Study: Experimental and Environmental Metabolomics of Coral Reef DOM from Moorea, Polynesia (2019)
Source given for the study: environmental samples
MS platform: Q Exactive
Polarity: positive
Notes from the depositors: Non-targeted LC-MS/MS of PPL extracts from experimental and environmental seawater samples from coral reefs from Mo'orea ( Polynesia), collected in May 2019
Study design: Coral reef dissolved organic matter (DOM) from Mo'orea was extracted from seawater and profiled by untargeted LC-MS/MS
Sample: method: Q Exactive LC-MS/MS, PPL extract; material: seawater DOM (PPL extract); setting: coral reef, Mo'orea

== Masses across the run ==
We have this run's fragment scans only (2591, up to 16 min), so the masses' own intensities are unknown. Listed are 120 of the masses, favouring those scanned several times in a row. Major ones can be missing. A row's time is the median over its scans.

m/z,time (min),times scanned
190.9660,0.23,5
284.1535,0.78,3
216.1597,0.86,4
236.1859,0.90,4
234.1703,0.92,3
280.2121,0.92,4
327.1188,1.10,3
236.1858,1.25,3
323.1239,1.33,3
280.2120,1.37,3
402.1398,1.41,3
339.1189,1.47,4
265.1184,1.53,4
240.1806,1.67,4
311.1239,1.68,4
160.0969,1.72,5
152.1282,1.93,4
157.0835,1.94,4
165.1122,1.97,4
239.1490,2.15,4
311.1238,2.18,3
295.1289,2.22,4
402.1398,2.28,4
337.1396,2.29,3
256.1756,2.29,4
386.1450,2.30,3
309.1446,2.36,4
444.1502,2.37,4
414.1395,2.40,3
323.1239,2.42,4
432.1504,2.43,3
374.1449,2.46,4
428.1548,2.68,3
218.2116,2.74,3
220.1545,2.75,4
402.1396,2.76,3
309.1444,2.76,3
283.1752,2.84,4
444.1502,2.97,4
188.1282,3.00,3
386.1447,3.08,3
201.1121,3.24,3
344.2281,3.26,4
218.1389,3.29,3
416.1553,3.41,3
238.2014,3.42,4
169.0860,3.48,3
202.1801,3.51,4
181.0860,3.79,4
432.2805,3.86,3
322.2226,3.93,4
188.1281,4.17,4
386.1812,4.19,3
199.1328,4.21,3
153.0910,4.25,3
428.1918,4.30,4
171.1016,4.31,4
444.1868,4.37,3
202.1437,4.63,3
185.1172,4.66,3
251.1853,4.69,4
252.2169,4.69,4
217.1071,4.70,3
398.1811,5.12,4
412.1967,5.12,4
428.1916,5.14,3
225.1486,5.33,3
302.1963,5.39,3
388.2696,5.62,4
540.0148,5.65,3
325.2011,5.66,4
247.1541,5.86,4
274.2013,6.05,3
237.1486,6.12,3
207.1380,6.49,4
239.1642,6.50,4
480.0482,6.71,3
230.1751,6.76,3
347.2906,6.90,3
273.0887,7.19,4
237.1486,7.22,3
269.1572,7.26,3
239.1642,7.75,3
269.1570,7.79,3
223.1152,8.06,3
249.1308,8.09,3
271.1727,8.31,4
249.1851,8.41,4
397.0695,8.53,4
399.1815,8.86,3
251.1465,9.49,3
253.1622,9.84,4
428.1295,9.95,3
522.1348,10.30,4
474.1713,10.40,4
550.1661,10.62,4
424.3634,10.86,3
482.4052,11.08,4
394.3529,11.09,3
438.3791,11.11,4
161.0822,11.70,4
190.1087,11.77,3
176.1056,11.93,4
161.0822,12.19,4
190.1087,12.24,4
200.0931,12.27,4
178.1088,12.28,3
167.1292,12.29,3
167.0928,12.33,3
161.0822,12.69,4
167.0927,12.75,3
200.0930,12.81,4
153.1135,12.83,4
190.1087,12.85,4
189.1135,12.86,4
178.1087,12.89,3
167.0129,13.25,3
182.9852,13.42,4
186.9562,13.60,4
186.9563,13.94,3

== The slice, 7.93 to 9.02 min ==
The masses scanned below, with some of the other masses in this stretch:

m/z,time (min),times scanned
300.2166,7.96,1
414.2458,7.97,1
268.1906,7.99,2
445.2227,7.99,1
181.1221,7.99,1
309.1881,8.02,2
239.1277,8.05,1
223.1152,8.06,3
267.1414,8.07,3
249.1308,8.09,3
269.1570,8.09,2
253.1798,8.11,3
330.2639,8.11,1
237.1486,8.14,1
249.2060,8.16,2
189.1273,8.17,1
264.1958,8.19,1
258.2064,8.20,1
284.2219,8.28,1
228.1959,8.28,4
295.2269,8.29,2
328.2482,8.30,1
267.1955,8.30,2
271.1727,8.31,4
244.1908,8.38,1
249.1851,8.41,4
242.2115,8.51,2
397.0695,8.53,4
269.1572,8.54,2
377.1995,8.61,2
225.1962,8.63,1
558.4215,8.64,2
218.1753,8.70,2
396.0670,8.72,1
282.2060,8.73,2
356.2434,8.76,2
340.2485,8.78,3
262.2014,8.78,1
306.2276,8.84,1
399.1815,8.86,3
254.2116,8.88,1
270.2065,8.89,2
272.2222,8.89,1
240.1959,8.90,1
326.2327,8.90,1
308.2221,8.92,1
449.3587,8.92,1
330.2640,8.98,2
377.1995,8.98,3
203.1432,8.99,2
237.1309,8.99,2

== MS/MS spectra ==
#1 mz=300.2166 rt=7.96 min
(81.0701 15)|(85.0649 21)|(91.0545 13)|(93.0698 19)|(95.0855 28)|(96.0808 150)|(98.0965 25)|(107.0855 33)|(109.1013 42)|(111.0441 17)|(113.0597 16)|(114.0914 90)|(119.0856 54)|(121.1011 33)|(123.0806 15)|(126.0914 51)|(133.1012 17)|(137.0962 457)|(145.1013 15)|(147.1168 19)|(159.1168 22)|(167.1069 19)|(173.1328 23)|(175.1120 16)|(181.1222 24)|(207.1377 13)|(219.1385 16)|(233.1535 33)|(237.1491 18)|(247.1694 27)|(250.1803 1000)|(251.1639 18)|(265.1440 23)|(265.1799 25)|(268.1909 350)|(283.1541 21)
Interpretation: Tentative composition C16H30NO4+. A better scan would help confirm this.
Peak formulas, by exact mass:
268.1909 = C15H26NO3+ (loss of CH4O)
250.1803 = C15H24NO2+
137.0962 = C9H13O+ (loss of C7H17NO3)
119.0856 = C9H11+
109.1013 = C8H13+ (loss of C8H17NO4)

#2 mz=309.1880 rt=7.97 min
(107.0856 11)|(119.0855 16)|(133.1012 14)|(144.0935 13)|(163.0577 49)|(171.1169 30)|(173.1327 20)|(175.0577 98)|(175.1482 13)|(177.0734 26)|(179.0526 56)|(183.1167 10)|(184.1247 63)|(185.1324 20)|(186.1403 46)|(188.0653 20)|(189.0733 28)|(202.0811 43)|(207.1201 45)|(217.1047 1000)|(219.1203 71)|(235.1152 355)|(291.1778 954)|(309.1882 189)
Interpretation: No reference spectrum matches. Ranked ion formulas (unconfirmed): C18H29O2S+ 0.13. Precursor loses H2O to 291.1778.

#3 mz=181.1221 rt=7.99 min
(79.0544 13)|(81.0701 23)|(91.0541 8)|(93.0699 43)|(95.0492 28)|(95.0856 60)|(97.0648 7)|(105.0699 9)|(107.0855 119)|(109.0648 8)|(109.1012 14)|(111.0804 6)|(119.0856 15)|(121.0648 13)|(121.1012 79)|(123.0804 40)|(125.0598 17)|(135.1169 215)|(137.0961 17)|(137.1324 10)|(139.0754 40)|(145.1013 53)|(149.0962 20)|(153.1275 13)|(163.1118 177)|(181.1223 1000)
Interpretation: [M+H]+, C11H16O2, CC1(C)CCCC2(C)OC(=O)C=C12, Dihydroactinidiolide [level 2].
Peak formulas, by exact mass:
181.1223 = C11H17O2+ (precursor)
163.1118 = C11H15O+ (loss of H2O)
153.1275 = C10H17O+ (loss of CO)
145.1013 = C11H13+ (loss of 2 H2O)
139.0754 = C8H11O2+ (loss of C3H6)
137.1324 = C10H17+ (loss of CO2)
135.1169 = C10H15+ (loss of CH2O2)
125.0598 = C7H9O2+ (loss of C4H8)
123.0804 = C8H11O+ (loss of C3H6O)
121.0648 = C8H9O+ (loss of C3H8O)
119.0856 = C9H11+ (loss of C2H6O2)
109.1012 = C8H13+ (loss of C3H4O2)
107.0855 = C8H11+ (loss of C3H6O2)
105.0699 = C8H9+ (loss of C3H8O2)
97.0648 = C6H9O+ (loss of C5H8O)
95.0856 = C7H11+ (loss of C4H6O2)
93.0699 = C7H9+ (loss of C4H8O2)
91.0541 = C7H7+ (loss of C4H10O2)
81.0701 = C6H9+ (loss of C5H8O2)
79.0544 = C6H7+ (loss of C5H10O2)

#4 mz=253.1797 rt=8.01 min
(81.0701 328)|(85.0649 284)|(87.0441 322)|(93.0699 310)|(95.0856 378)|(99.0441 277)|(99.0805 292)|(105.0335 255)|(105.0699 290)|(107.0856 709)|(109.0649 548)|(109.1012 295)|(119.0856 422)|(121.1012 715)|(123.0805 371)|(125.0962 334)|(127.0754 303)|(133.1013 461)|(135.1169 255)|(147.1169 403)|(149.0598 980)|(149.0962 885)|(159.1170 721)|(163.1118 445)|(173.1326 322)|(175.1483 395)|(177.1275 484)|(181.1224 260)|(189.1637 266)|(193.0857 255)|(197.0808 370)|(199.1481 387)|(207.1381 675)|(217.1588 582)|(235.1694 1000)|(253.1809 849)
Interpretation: Likely formula C15H24O3 ([M+H]+, ion C15H25O3+).
Possible structures for C15H24O3 [M+H]+ (probability):
tricinonoic acid, C=C(C=CC(CCC(C)=O)C(C)C)CCC(=O)O: 0.15
7-methylidene-10-oxo-4-propan-2-ylundec-5-enoic acid, C=C(C=CC(CCC(=O)O)C(C)C)CCC(C)=O: 0.08
other: 0.77
Peak formulas, by exact mass:
253.1809 = C15H25O3+ (precursor)
235.1694 = C15H23O2+ (loss of H2O)
217.1588 = C15H21O+ (loss of 2 H2O)
207.1381 = C13H19O2+ (loss of C2H6O)
199.1481 = C15H19+ (loss of 3 H2O)
189.1637 = C14H21+ (loss of CH2O2 + H2O)
181.1224 = C11H17O2+ (loss of C4H8O)
177.1275 = C12H17O+ (loss of C3H8O2)
175.1483 = C13H19+ (loss of C2H6O3)
173.1326 = C13H17+
163.1118 = C11H15O+ (loss of C4H10O2)
159.1170 = C12H15+
149.0962 = C10H13O+ (loss of C5H12O2)
147.1169 = C11H15+ (loss of C4H10O3)
135.1169 = C10H15+ (loss of C5H10O3)
133.1013 = C10H13+ (loss of C5H12O3)
127.0754 = C7H11O2+ (loss of C8H14O)
125.0962 = C8H13O+ (loss of C7H12O2)
123.0805 = C8H11O+ (loss of C7H14O2)
119.0856 = C9H11+ (loss of C6H14O3)
109.1012 = C8H13+ (loss of C7H12O3)
109.0649 = C7H9O+ (loss of C8H16O2)
107.0856 = C8H11+ (loss of C7H14O3)
105.0699 = C8H9+ (loss of C7H16O3)
105.0335 = C7H5O+
99.0805 = C6H11O+ (loss of C9H14O2)
99.0441 = C5H7O2+ (loss of C10H18O)
95.0856 = C7H11+ (loss of C8H14O3)
93.0699 = C7H9+ (loss of C8H16O3)
87.0441 = C4H7O2+ (loss of C11H18O)
85.0649 = C5H9O+ (loss of C10H16O2)
81.0701 = C6H9+ (loss of C9H16O3)

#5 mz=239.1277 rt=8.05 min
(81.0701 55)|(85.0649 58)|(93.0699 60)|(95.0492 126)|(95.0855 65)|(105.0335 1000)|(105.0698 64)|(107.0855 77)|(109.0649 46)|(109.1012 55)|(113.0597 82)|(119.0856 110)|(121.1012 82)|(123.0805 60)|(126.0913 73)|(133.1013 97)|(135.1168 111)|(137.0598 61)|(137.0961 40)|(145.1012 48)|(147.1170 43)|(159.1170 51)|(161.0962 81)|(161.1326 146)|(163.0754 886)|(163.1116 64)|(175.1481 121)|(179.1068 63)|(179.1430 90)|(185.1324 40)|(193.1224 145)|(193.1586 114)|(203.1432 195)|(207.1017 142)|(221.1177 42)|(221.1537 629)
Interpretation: Likely formula C13H18O4 ([M+H]+, ion C13H19O4+).
Peak formulas, by exact mass:
221.1177 = C13H17O3+ (loss of H2O)
207.1017 = C12H15O3+ (loss of CH4O)
193.1224 = C12H17O2+ (loss of CH2O2)
179.1068 = C11H15O2+ (loss of C2H4O2)
163.1116 = C11H15O+ (loss of C2H4O3)
163.0754 = C10H11O2+ (loss of C3H8O2)
161.1326 = C12H17+ (loss of CH2O4)
161.0962 = C11H13O+ (loss of C2H6O3)
159.1170 = C12H15+ (loss of CH4O4)
147.1170 = C11H15+ (loss of C2H4O4)
145.1012 = C11H13+ (loss of C2H6O4)
137.0598 = C8H9O2+ (loss of C5H10O2)
135.1168 = C10H15+ (loss of C3H4O4)
133.1013 = C10H13+ (loss of C3H6O4)
123.0805 = C8H11O+ (loss of C5H8O3)
119.0856 = C9H11+ (loss of C4H8O4)
113.0597 = C6H9O2+ (loss of C7H10O2)
109.1012 = C8H13+ (loss of C5H6O4)
109.0649 = C7H9O+ (loss of C6H10O3)
107.0855 = C8H11+ (loss of C5H8O4)
105.0698 = C8H9+ (loss of C5H10O4)
105.0335 = C7H5O+ (loss of C6H14O3)
95.0855 = C7H11+ (loss of C6H8O4)
95.0492 = C6H7O+ (loss of C7H12O3)
93.0699 = C7H9+ (loss of C6H10O4)
85.0649 = C5H9O+ (loss of C8H10O3)
81.0701 = C6H9+ (loss of C7H10O4)

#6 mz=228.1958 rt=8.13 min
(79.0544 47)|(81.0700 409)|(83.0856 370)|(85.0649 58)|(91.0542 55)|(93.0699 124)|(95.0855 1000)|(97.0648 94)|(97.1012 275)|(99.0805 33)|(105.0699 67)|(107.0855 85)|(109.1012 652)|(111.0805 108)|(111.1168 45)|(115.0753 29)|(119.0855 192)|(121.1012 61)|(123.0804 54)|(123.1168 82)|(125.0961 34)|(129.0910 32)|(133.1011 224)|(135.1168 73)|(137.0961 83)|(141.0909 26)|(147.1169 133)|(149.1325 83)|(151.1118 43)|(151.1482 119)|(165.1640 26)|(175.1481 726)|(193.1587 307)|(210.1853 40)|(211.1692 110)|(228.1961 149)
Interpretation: The ion is C13H26NO2+.
Peak formulas, by exact mass:
228.1961 = C13H26NO2+ (precursor)
211.1692 = C13H23O2+ (loss of NH3)
210.1853 = C13H24NO+ (loss of H2O)
193.1587 = C13H21O+ (loss of H2O + NH3)
175.1481 = C13H19+ (loss of 2 H2O + NH3)
151.1482 = C11H19+ (loss of C2H7NO2)
151.1118 = C10H15O+
149.1325 = C11H17+
147.1169 = C11H15+
135.1168 = C10H15+
133.1011 = C10H13+
123.1168 = C9H15+ (loss of C4H11NO2)
123.0804 = C8H11O+
119.0855 = C9H11+
111.1168 = C8H15+ (loss of C5H11NO2)
111.0805 = C7H11O+ (loss of C6H15NO)
109.1012 = C8H13+ (loss of C5H13NO2)
107.0855 = C8H11+
105.0699 = C8H9+
97.1012 = C7H13+ (loss of C6H13NO2)
97.0648 = C6H9O+ (loss of C7H17NO)
95.0855 = C7H11+ (loss of C6H15NO2)
93.0699 = C7H9+
91.0542 = C7H7+
85.0649 = C5H9O+ (loss of C8H17NO)
83.0856 = C6H11+ (loss of C7H15NO2)
81.0700 = C6H9+ (loss of C7H17NO2)
79.0544 = C6H7+

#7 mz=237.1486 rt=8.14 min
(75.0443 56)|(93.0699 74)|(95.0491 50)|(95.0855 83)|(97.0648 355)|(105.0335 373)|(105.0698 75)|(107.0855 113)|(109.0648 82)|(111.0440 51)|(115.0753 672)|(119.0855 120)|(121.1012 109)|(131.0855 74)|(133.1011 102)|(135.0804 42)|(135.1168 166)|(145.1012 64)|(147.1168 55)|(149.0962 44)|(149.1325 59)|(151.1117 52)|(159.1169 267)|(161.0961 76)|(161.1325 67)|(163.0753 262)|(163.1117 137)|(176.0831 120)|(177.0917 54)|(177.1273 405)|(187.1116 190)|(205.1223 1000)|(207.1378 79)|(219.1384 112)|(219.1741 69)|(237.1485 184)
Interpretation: The ion is C14H21O3+.
Peak formulas, by exact mass:
237.1485 = C14H21O3+ (precursor)
219.1384 = C14H19O2+ (loss of H2O)
207.1378 = C13H19O2+ (loss of CH2O)
205.1223 = C13H17O2+ (loss of CH4O)
187.1116 = C13H15O+
177.1273 = C12H17O+ (loss of C2H4O2)
177.0917 = C11H13O2+ (loss of C3H8O)
176.0831 = C11H12O2+•
163.1117 = C11H15O+ (loss of C3H6O2)
163.0753 = C10H11O2+ (loss of C4H10O)
161.1325 = C12H17+ (loss of C2H4O3)
161.0961 = C11H13O+ (loss of C3H8O2)
159.1169 = C12H15+ (loss of C2H6O3)
151.1117 = C10H15O+ (loss of C4H6O2)
149.1325 = C11H17+ (loss of C3H4O3)
149.0962 = C10H13O+ (loss of C4H8O2)
147.1168 = C11H15+ (loss of C3H6O3)
145.1012 = C11H13+ (loss of C3H8O3)
135.1168 = C10H15+ (loss of C4H6O3)
135.0804 = C9H11O+ (loss of C5H10O2)
133.1011 = C10H13+ (loss of C4H8O3)
131.0855 = C10H11+ (loss of C4H10O3)
119.0855 = C9H11+ (loss of C5H10O3)
115.0753 = C6H11O2+ (loss of C8H10O)
111.0440 = C6H7O2+ (loss of C8H14O)
109.0648 = C7H9O+ (loss of C7H12O2)
107.0855 = C8H11+ (loss of C6H10O3)
105.0698 = C8H9+ (loss of C6H12O3)
105.0335 = C7H5O+ (loss of C7H16O2)
97.0648 = C6H9O+ (loss of C8H12O2)
95.0855 = C7H11+ (loss of C7H10O3)
95.0491 = C6H7O+ (loss of C8H14O2)
93.0699 = C7H9+ (loss of C7H12O3)
75.0443 = C3H7O2+ (loss of C11H14O)

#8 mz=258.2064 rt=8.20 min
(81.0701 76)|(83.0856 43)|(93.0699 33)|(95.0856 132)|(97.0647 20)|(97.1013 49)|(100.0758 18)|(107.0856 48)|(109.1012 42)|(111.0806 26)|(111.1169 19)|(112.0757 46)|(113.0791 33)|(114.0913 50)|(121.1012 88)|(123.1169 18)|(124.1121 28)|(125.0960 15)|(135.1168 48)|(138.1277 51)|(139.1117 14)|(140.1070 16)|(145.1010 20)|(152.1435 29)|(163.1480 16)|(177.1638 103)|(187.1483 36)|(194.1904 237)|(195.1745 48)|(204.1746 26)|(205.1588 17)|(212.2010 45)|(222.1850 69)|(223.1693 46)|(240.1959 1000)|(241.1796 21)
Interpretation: Likely formula C14H27NO3 ([M+H]+, ion C14H28NO3+).
Possible structures for C14H27NO3 [M+H]+ (probability):
14-amino-14-oxotetradecanoic acid, NC(=O)CCCCCCCCCCCCC(=O)O (in silico): 0.12
14-amino-7-oxotetradecanoic acid, NCCCCCCCC(=O)CCCCCC(=O)O: 0.06
other: 0.82
Peak formulas, by exact mass:
240.1959 = C14H26NO2+ (loss of H2O)
223.1693 = C14H23O2+ (loss of H2O + NH3)
222.1850 = C14H24NO+ (loss of 2 H2O)
212.2010 = C13H26NO+ (loss of CH2O2)
195.1745 = C13H23O+ (loss of CH5NO2)
194.1904 = C13H24N+ (loss of CH2O2 + H2O)
177.1638 = C13H21+
138.1277 = C9H16N+ (loss of C5H12O3)
135.1168 = C10H15+
114.0913 = C6H12NO+ (loss of C8H16O2)
112.0757 = C6H10NO+ (loss of C8H18O2)
109.1012 = C8H13+ (loss of C6H15NO3)
107.0856 = C8H11+
97.1013 = C7H13+ (loss of C7H15NO3)
95.0856 = C7H11+ (loss of C7H17NO3)
83.0856 = C6H11+ (loss of C8H17NO3)
81.0701 = C6H9+ (loss of C8H19NO3)

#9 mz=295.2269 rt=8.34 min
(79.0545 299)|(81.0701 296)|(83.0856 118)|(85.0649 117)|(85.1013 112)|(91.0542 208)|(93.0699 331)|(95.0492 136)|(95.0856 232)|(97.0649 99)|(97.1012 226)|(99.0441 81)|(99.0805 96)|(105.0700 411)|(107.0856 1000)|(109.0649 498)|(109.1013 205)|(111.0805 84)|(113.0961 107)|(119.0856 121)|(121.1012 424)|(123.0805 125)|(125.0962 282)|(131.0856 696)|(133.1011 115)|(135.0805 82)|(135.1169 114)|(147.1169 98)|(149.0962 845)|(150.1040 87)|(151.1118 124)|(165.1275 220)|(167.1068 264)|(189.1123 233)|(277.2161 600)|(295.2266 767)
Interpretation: The ion is C18H31O3+.
Peak formulas, by exact mass:
295.2266 = C18H31O3+ (precursor)
277.2161 = C18H29O2+ (loss of H2O)
167.1068 = C10H15O2+ (loss of C8H16O)
165.1275 = C11H17O+ (loss of C7H14O2)
151.1118 = C10H15O+ (loss of C8H16O2)
149.0962 = C10H13O+ (loss of C8H18O2)
147.1169 = C11H15+ (loss of C7H16O3)
135.1169 = C10H15+ (loss of C8H16O3)
135.0805 = C9H11O+ (loss of C9H20O2)
133.1011 = C10H13+ (loss of C8H18O3)
131.0856 = C10H11+
125.0962 = C8H13O+ (loss of C10H18O2)
123.0805 = C8H11O+ (loss of C10H20O2)
119.0856 = C9H11+ (loss of C9H20O3)
113.0961 = C7H13O+ (loss of C11H18O2)
111.0805 = C7H11O+ (loss of C11H20O2)
109.1013 = C8H13+ (loss of C10H18O3)
109.0649 = C7H9O+ (loss of C11H22O2)
107.0856 = C8H11+ (loss of C10H20O3)
105.0700 = C8H9+ (loss of C10H22O3)
99.0805 = C6H11O+ (loss of C12H20O2)
99.0441 = C5H7O2+ (loss of C13H24O)
97.1012 = C7H13+ (loss of C11H18O3)
97.0649 = C6H9O+ (loss of C12H22O2)
95.0856 = C7H11+
95.0492 = C6H7O+
93.0699 = C7H9+
91.0542 = C7H7+
85.1013 = C6H13+
85.0649 = C5H9O+
83.0856 = C6H11+
81.0701 = C6H9+
79.0545 = C6H7+

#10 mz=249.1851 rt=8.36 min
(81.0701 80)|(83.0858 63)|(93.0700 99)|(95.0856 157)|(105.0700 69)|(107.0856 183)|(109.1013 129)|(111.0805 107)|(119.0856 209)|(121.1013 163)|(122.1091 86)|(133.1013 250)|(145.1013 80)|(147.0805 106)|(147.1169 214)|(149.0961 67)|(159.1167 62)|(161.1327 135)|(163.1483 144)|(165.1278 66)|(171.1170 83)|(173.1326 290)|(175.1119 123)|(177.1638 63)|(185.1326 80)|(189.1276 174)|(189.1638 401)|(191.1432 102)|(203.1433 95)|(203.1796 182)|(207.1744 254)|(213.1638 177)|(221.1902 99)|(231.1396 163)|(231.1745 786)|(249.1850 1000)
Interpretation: The ion is C16H25O2+.
Peak formulas, by exact mass:
249.1850 = C16H25O2+ (precursor)
231.1745 = C16H23O+ (loss of H2O)
221.1902 = C15H25O+ (loss of CO)
213.1638 = C16H21+ (loss of 2 H2O)
207.1744 = C14H23O+ (loss of C2H2O)
203.1796 = C15H23+ (loss of CH2O2)
203.1433 = C14H19O+ (loss of C2H6O)
191.1432 = C13H19O+ (loss of C3H6O)
189.1638 = C14H21+ (loss of C2H4O2)
189.1276 = C13H17O+ (loss of C3H8O)
185.1326 = C14H17+
177.1638 = C13H21+ (loss of C3H4O2)
175.1119 = C12H15O+ (loss of C4H10O)
173.1326 = C13H17+ (loss of C3H8O2)
171.1170 = C13H15+
165.1278 = C11H17O+ (loss of C5H8O)
163.1483 = C12H19+ (loss of C4H6O2)
161.1327 = C12H17+ (loss of C4H8O2)
159.1167 = C12H15+ (loss of C4H10O2)
149.0961 = C10H13O+ (loss of C6H12O)
147.1169 = C11H15+ (loss of C5H10O2)
147.0805 = C10H11O+ (loss of C6H14O)
145.1013 = C11H13+ (loss of C5H12O2)
133.1013 = C10H13+ (loss of C6H12O2)
119.0856 = C9H11+ (loss of C7H14O2)
111.0805 = C7H11O+ (loss of C9H14O)
109.1013 = C8H13+ (loss of C8H12O2)
107.0856 = C8H11+ (loss of C8H14O2)
105.0700 = C8H9+ (loss of C8H16O2)
95.0856 = C7H11+ (loss of C9H14O2)
93.0700 = C7H9+ (loss of C9H16O2)
83.0858 = C6H11+ (loss of C10H14O2)
81.0701 = C6H9+ (loss of C10H16O2)

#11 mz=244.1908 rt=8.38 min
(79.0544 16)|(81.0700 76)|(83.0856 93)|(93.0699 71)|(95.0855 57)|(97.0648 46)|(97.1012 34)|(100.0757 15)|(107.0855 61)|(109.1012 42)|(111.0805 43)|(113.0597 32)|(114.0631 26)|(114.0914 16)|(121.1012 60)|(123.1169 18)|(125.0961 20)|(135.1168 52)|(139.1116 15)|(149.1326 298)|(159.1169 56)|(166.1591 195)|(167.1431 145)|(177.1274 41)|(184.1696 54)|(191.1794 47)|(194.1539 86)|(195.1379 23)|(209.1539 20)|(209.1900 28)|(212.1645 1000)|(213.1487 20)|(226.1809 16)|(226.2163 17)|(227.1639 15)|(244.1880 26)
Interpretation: Likely formula C13H25NO3 ([M+H]+, ion C13H26NO3+).
Peak formulas, by exact mass:
244.1880 = C13H26NO3+ (precursor)
212.1645 = C12H22NO2+ (loss of CH4O)
194.1539 = C12H20NO+
184.1696 = C11H22NO+ (loss of C2H4O2)
177.1274 = C12H17O+
167.1431 = C11H19O+ (loss of C2H7NO2)
166.1591 = C11H20N+ (loss of C2H6O3)
159.1169 = C12H15+
149.1326 = C11H17+
135.1168 = C10H15+
111.0805 = C7H11O+ (loss of C6H15NO2)
109.1012 = C8H13+ (loss of C5H13NO3)
107.0855 = C8H11+
97.0648 = C6H9O+ (loss of C7H17NO2)
95.0855 = C7H11+ (loss of C6H15NO3)
93.0699 = C7H9+
83.0856 = C6H11+ (loss of C7H15NO3)
81.0700 = C6H9+ (loss of C7H17NO3)

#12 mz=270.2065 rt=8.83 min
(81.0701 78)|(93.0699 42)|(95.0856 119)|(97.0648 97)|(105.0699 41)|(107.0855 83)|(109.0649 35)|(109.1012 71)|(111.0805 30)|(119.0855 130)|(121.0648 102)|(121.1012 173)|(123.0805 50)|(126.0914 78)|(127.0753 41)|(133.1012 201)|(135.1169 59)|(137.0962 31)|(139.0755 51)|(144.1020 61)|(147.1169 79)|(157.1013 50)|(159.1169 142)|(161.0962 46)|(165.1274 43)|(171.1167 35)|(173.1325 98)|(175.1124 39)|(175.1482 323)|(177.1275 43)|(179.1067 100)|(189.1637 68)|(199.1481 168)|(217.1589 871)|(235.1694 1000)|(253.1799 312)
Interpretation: The ion is C15H28NO3+.
Peak formulas, by exact mass:
253.1799 = C15H25O3+ (loss of NH3)
235.1694 = C15H23O2+ (loss of H2O + NH3)
217.1589 = C15H21O+ (loss of 2 H2O + NH3)
199.1481 = C15H19+
189.1637 = C14H21+
177.1275 = C12H17O+
175.1482 = C13H19+
173.1325 = C13H17+
165.1274 = C11H17O+ (loss of C4H11NO2)
159.1169 = C12H15+
157.1013 = C12H13+
147.1169 = C11H15+
139.0755 = C8H11O2+ (loss of C7H17NO)
135.1169 = C10H15+ (loss of C5H13NO3)
133.1012 = C10H13+
127.0753 = C7H11O2+ (loss of C8H17NO)
123.0805 = C8H11O+ (loss of C7H17NO2)
121.0648 = C8H9O+
119.0855 = C9H11+
109.1012 = C8H13+ (loss of C7H15NO3)
107.0855 = C8H11+ (loss of C7H17NO3)
105.0699 = C8H9+
97.0648 = C6H9O+ (loss of C9H19NO2)
95.0856 = C7H11+ (loss of C8H17NO3)
93.0699 = C7H9+ (loss of C8H19NO3)
81.0701 = C6H9+ (loss of C9H19NO3)

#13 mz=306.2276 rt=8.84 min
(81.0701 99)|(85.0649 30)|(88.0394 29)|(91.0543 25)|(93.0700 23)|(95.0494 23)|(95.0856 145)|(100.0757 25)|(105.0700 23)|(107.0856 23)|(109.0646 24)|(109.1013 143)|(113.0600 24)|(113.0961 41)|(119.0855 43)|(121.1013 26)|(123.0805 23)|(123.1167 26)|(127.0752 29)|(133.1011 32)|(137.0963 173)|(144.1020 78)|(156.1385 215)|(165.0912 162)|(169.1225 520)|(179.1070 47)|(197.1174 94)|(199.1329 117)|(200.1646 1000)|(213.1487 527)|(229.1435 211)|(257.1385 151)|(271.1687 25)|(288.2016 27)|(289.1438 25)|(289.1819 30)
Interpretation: Likely formula C15H31NO5 ([M+H]+, ion C15H32NO5+).
Possible structures for C15H31NO5 [M+H]+ (probability):
CCCCN(CCCC)C(=O)OCCOCCOCCO (in silico): 0.13
other: 0.87
Peak formulas, by exact mass:
229.1435 = C12H21O4+
213.1487 = C12H21O3+
200.1646 = C11H22NO2+ (loss of C4H10O3)
165.0912 = C10H13O2+
156.1385 = C9H18NO+ (loss of C6H14O4)
144.1020 = C7H14NO2+ (loss of C8H18O3)
137.0963 = C9H13O+
119.0855 = C9H11+
113.0961 = C7H13O+ (loss of C8H19NO4)
109.1013 = C8H13+
95.0856 = C7H11+
81.0701 = C6H9+

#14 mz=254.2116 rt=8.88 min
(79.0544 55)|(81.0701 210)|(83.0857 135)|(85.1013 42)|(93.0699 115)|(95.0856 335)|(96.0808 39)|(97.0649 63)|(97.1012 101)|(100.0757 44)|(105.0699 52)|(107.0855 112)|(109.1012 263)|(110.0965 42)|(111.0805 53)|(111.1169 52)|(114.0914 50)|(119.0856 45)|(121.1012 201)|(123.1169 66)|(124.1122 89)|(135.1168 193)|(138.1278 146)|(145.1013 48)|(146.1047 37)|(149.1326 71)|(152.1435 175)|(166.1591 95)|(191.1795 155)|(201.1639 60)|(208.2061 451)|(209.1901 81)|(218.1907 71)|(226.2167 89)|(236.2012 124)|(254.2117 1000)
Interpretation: The ion is C15H28NO2+.
Peak formulas, by exact mass:
254.2117 = C15H28NO2+ (precursor)
236.2012 = C15H26NO+ (loss of H2O)
226.2167 = C14H28NO+ (loss of CO)
218.1907 = C15H24N+ (loss of 2 H2O)
209.1901 = C14H25O+ (loss of CH3NO)
208.2061 = C14H26N+ (loss of CH2O2)
201.1639 = C15H21+ (loss of 2 H2O + NH3)
191.1795 = C14H23+ (loss of CH5NO2)
166.1591 = C11H20N+ (loss of C4H8O2)
152.1435 = C10H18N+ (loss of C5H10O2)
149.1326 = C11H17+ (loss of C4H11NO2)
138.1278 = C9H16N+ (loss of C6H12O2)
135.1168 = C10H15+ (loss of C5H13NO2)
124.1122 = C8H14N+ (loss of C7H14O2)
123.1169 = C9H15+ (loss of C6H13NO2)
119.0856 = C9H11+
114.0914 = C6H12NO+ (loss of C9H16O)
111.1169 = C8H15+ (loss of C7H13NO2)
111.0805 = C7H11O+ (loss of C8H17NO)
110.0965 = C7H12N+ (loss of C8H16O2)
109.1012 = C8H13+ (loss of C7H15NO2)
107.0855 = C8H11+ (loss of C7H17NO2)
105.0699 = C8H9+
100.0757 = C5H10NO+ (loss of C10H18O)
97.1012 = C7H13+ (loss of C8H15NO2)
97.0649 = C6H9O+ (loss of C9H19NO)
96.0808 = C6H10N+ (loss of C9H18O2)
95.0856 = C7H11+ (loss of C8H17NO2)
93.0699 = C7H9+ (loss of C8H19NO2)
85.1013 = C6H13+ (loss of C9H15NO2)
83.0857 = C6H11+ (loss of C9H17NO2)
81.0701 = C6H9+ (loss of C9H19NO2)
79.0544 = C6H7+ (loss of C9H21NO2)

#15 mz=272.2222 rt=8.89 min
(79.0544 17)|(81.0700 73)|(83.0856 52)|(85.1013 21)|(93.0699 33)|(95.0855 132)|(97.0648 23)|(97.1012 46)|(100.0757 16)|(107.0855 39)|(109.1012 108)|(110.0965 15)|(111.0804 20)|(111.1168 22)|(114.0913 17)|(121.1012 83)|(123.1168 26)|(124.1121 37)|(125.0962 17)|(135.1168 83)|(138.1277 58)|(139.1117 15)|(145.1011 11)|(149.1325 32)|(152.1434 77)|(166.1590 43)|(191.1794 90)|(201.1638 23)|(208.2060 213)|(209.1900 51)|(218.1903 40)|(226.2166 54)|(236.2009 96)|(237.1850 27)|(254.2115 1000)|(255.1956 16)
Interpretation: Likely formula C15H29NO3 ([M+H]+, ion C15H30NO3+).
Possible structures for C15H29NO3 [M+H]+ (probability):
15-amino-15-oxopentadecanoic acid, NC(=O)CCCCCCCCCCCCCC(=O)O (in silico): 0.16
other: 0.84
Peak formulas, by exact mass:
254.2115 = C15H28NO2+ (loss of H2O)
236.2009 = C15H26NO+ (loss of 2 H2O)
226.2166 = C14H28NO+ (loss of CH2O2)
209.1900 = C14H25O+ (loss of CH5NO2)
208.2060 = C14H26N+ (loss of CH2O2 + H2O)
191.1794 = C14H23+
166.1590 = C11H20N+ (loss of C4H10O3)
152.1434 = C10H18N+ (loss of C5H12O3)
138.1277 = C9H16N+ (loss of C6H14O3)
135.1168 = C10H15+
109.1012 = C8H13+ (loss of C7H17NO3)
97.1012 = C7H13+ (loss of C8H17NO3)
95.0855 = C7H11+ (loss of C8H19NO3)
83.0856 = C6H11+ (loss of C9H19NO3)
81.0700 = C6H9+ (loss of C9H21NO3)

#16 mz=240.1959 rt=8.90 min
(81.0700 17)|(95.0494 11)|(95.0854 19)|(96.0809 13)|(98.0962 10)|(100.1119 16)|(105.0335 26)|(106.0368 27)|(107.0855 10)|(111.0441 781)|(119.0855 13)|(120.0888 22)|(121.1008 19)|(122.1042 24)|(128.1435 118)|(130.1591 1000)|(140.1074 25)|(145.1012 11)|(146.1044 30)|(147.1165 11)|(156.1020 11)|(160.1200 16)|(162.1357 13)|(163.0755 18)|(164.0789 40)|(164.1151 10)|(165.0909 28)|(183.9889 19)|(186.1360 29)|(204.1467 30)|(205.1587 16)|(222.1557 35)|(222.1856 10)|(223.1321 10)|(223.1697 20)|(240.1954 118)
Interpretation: The ion is C14H26NO2+.
Peak formulas, by exact mass:
240.1954 = C14H26NO2+ (precursor)
130.1591 = C8H20N+ (loss of C6H6O2)
128.1435 = C8H18N+ (loss of C6H8O2)
111.0441 = C6H7O2+ (loss of C8H19N)

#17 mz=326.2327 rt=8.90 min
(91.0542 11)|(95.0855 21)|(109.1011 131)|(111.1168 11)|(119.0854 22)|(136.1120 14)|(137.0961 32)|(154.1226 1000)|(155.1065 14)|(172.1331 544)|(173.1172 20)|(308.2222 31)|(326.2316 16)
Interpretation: The ion is C18H32NO4+.
Peak formulas, by exact mass:
326.2316 = C18H32NO4+ (precursor)
172.1331 = C9H18NO2+ (loss of C9H14O2)
154.1226 = C9H16NO+ (loss of C9H16O3)
109.1011 = C8H13+

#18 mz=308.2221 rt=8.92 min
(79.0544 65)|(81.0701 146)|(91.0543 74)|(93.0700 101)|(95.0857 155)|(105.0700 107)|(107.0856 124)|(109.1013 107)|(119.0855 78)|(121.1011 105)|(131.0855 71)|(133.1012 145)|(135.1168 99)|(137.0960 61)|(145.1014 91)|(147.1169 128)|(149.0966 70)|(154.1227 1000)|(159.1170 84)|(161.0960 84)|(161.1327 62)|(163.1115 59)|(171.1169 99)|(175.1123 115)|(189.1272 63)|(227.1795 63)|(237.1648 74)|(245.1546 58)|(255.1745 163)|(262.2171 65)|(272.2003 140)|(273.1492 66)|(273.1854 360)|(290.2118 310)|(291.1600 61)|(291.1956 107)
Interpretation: The ion is C18H30NO3+.
Peak formulas, by exact mass:
291.1956 = C18H27O3+ (loss of NH3)
290.2118 = C18H28NO2+ (loss of H2O)
273.1854 = C18H25O2+ (loss of H2O + NH3)
272.2003 = C18H26NO+ (loss of 2 H2O)
262.2171 = C17H28NO+ (loss of CH2O2)
255.1745 = C18H23O+ (loss of 2 H2O + NH3)
245.1546 = C16H21O2+
237.1648 = C18H21+
227.1795 = C17H23+
189.1272 = C13H17O+ (loss of C5H13NO2)
175.1123 = C12H15O+ (loss of C6H15NO2)
163.1115 = C11H15O+ (loss of C7H15NO2)
161.1327 = C12H17+ (loss of C6H13NO3)
161.0960 = C11H13O+ (loss of C7H17NO2)
159.1170 = C12H15+ (loss of C6H15NO3)
154.1227 = C9H16NO+ (loss of C9H14O2)
149.0966 = C10H13O+ (loss of C8H17NO2)
147.1169 = C11H15+ (loss of C7H15NO3)
145.1014 = C11H13+ (loss of C7H17NO3)
137.0960 = C9H13O+ (loss of C9H17NO2)
135.1168 = C10H15+ (loss of C8H15NO3)
133.1012 = C10H13+ (loss of C8H17NO3)
131.0855 = C10H11+ (loss of C8H19NO3)
119.0855 = C9H11+ (loss of C9H19NO3)
109.1013 = C8H13+ (loss of C10H17NO3)
107.0856 = C8H11+
105.0700 = C8H9+
95.0857 = C7H11+
93.0700 = C7H9+
91.0543 = C7H7+
81.0701 = C6H9+
79.0544 = C6H7+

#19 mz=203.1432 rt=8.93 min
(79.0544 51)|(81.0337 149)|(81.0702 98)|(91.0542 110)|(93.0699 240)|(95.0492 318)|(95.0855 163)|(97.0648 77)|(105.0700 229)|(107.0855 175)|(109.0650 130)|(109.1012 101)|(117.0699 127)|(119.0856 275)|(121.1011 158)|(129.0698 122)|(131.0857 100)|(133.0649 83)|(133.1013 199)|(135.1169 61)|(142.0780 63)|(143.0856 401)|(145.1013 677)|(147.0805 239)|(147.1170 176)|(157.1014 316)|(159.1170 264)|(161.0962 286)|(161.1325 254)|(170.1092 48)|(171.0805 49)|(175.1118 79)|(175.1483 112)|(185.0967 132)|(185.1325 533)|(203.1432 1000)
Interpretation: The ion is C14H19O+.
Peak formulas, by exact mass:
203.1432 = C14H19O+ (precursor)
185.1325 = C14H17+ (loss of H2O)
175.1483 = C13H19+ (loss of CO)
175.1118 = C12H15O+ (loss of C2H4)
161.1325 = C12H17+ (loss of C2H2O)
161.0962 = C11H13O+ (loss of C3H6)
159.1170 = C12H15+ (loss of C2H4O)
157.1014 = C12H13+ (loss of C2H6O)
147.1170 = C11H15+ (loss of C3H4O)
147.0805 = C10H11O+ (loss of C4H8)
145.1013 = C11H13+ (loss of C3H6O)
143.0856 = C11H11+ (loss of C3H8O)
135.1169 = C10H15+ (loss of C4H4O)
133.1013 = C10H13+ (loss of C4H6O)
133.0649 = C9H9O+ (loss of C5H10)
131.0857 = C10H11+ (loss of C4H8O)
129.0698 = C10H9+ (loss of C4H10O)
119.0856 = C9H11+ (loss of C5H8O)
117.0699 = C9H9+ (loss of C5H10O)
109.1012 = C8H13+ (loss of C6H6O)
109.0650 = C7H9O+ (loss of C7H10)
107.0855 = C8H11+ (loss of C6H8O)
105.0700 = C8H9+ (loss of C6H10O)
97.0648 = C6H9O+ (loss of C8H10)
95.0855 = C7H11+ (loss of C7H8O)
95.0492 = C6H7O+ (loss of C8H12)
93.0699 = C7H9+ (loss of C7H10O)
91.0542 = C7H7+ (loss of C7H12O)
81.0702 = C6H9+ (loss of C8H10O)
81.0337 = C5H5O+ (loss of C9H14)
79.0544 = C6H7+ (loss of C8H12O)

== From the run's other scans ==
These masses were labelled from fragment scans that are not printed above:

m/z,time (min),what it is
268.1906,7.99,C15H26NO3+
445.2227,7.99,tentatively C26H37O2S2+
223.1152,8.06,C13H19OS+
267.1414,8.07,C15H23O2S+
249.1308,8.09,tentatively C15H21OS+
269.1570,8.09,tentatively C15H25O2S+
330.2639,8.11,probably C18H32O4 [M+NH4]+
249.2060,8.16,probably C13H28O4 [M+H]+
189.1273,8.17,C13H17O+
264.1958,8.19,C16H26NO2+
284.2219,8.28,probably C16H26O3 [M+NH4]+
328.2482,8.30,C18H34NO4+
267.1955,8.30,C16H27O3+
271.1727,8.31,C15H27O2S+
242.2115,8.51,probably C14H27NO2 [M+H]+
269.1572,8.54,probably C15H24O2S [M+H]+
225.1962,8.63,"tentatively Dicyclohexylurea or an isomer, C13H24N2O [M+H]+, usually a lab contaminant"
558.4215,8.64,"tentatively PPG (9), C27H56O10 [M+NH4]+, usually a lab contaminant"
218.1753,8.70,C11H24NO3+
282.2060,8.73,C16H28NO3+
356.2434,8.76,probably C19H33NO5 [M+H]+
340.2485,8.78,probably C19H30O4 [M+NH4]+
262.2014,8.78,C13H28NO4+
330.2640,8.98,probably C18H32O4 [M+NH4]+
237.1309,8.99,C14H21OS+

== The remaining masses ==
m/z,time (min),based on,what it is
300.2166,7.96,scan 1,tentatively C16H30NO4+
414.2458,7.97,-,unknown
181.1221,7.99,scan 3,"putatively Dihydroactinidiolide, C11H16O2 [M+H]+"
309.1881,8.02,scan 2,unknown
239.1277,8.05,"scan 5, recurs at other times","probably C13H18O4 [M+H]+ (perhaps background, or a peak's tail)"
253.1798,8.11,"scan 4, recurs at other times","probably C15H24O3 [M+H]+ (perhaps background, or a peak's tail)"
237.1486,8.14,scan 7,C14H21O3+
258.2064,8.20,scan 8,probably C14H27NO3 [M+H]+
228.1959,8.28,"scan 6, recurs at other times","C13H26NO2+ (perhaps background, or a peak's tail)"
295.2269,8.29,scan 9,C18H31O3+
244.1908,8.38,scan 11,probably C13H25NO3 [M+H]+
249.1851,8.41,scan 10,C16H25O2+
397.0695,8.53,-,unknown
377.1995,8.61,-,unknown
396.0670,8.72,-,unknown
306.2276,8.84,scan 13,probably C15H31NO5 [M+H]+
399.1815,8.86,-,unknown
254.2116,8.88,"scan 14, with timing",probably [M+H-H2O]+ of the molecule that gives 272.2222 (C15H29NO3)
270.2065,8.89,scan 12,C15H28NO3+
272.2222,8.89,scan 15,probably C15H29NO3 [M+H]+
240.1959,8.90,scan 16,C14H26NO2+
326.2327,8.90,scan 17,C18H32NO4+
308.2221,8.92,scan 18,C18H30NO3+
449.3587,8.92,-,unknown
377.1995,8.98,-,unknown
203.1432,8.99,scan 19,C14H19O+

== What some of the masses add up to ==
- At 8.89 min, 2 masses probably come from one molecule, C15H29NO3: 272.2222 [M+H]+ and 254.2116 [M+H-H2O]+.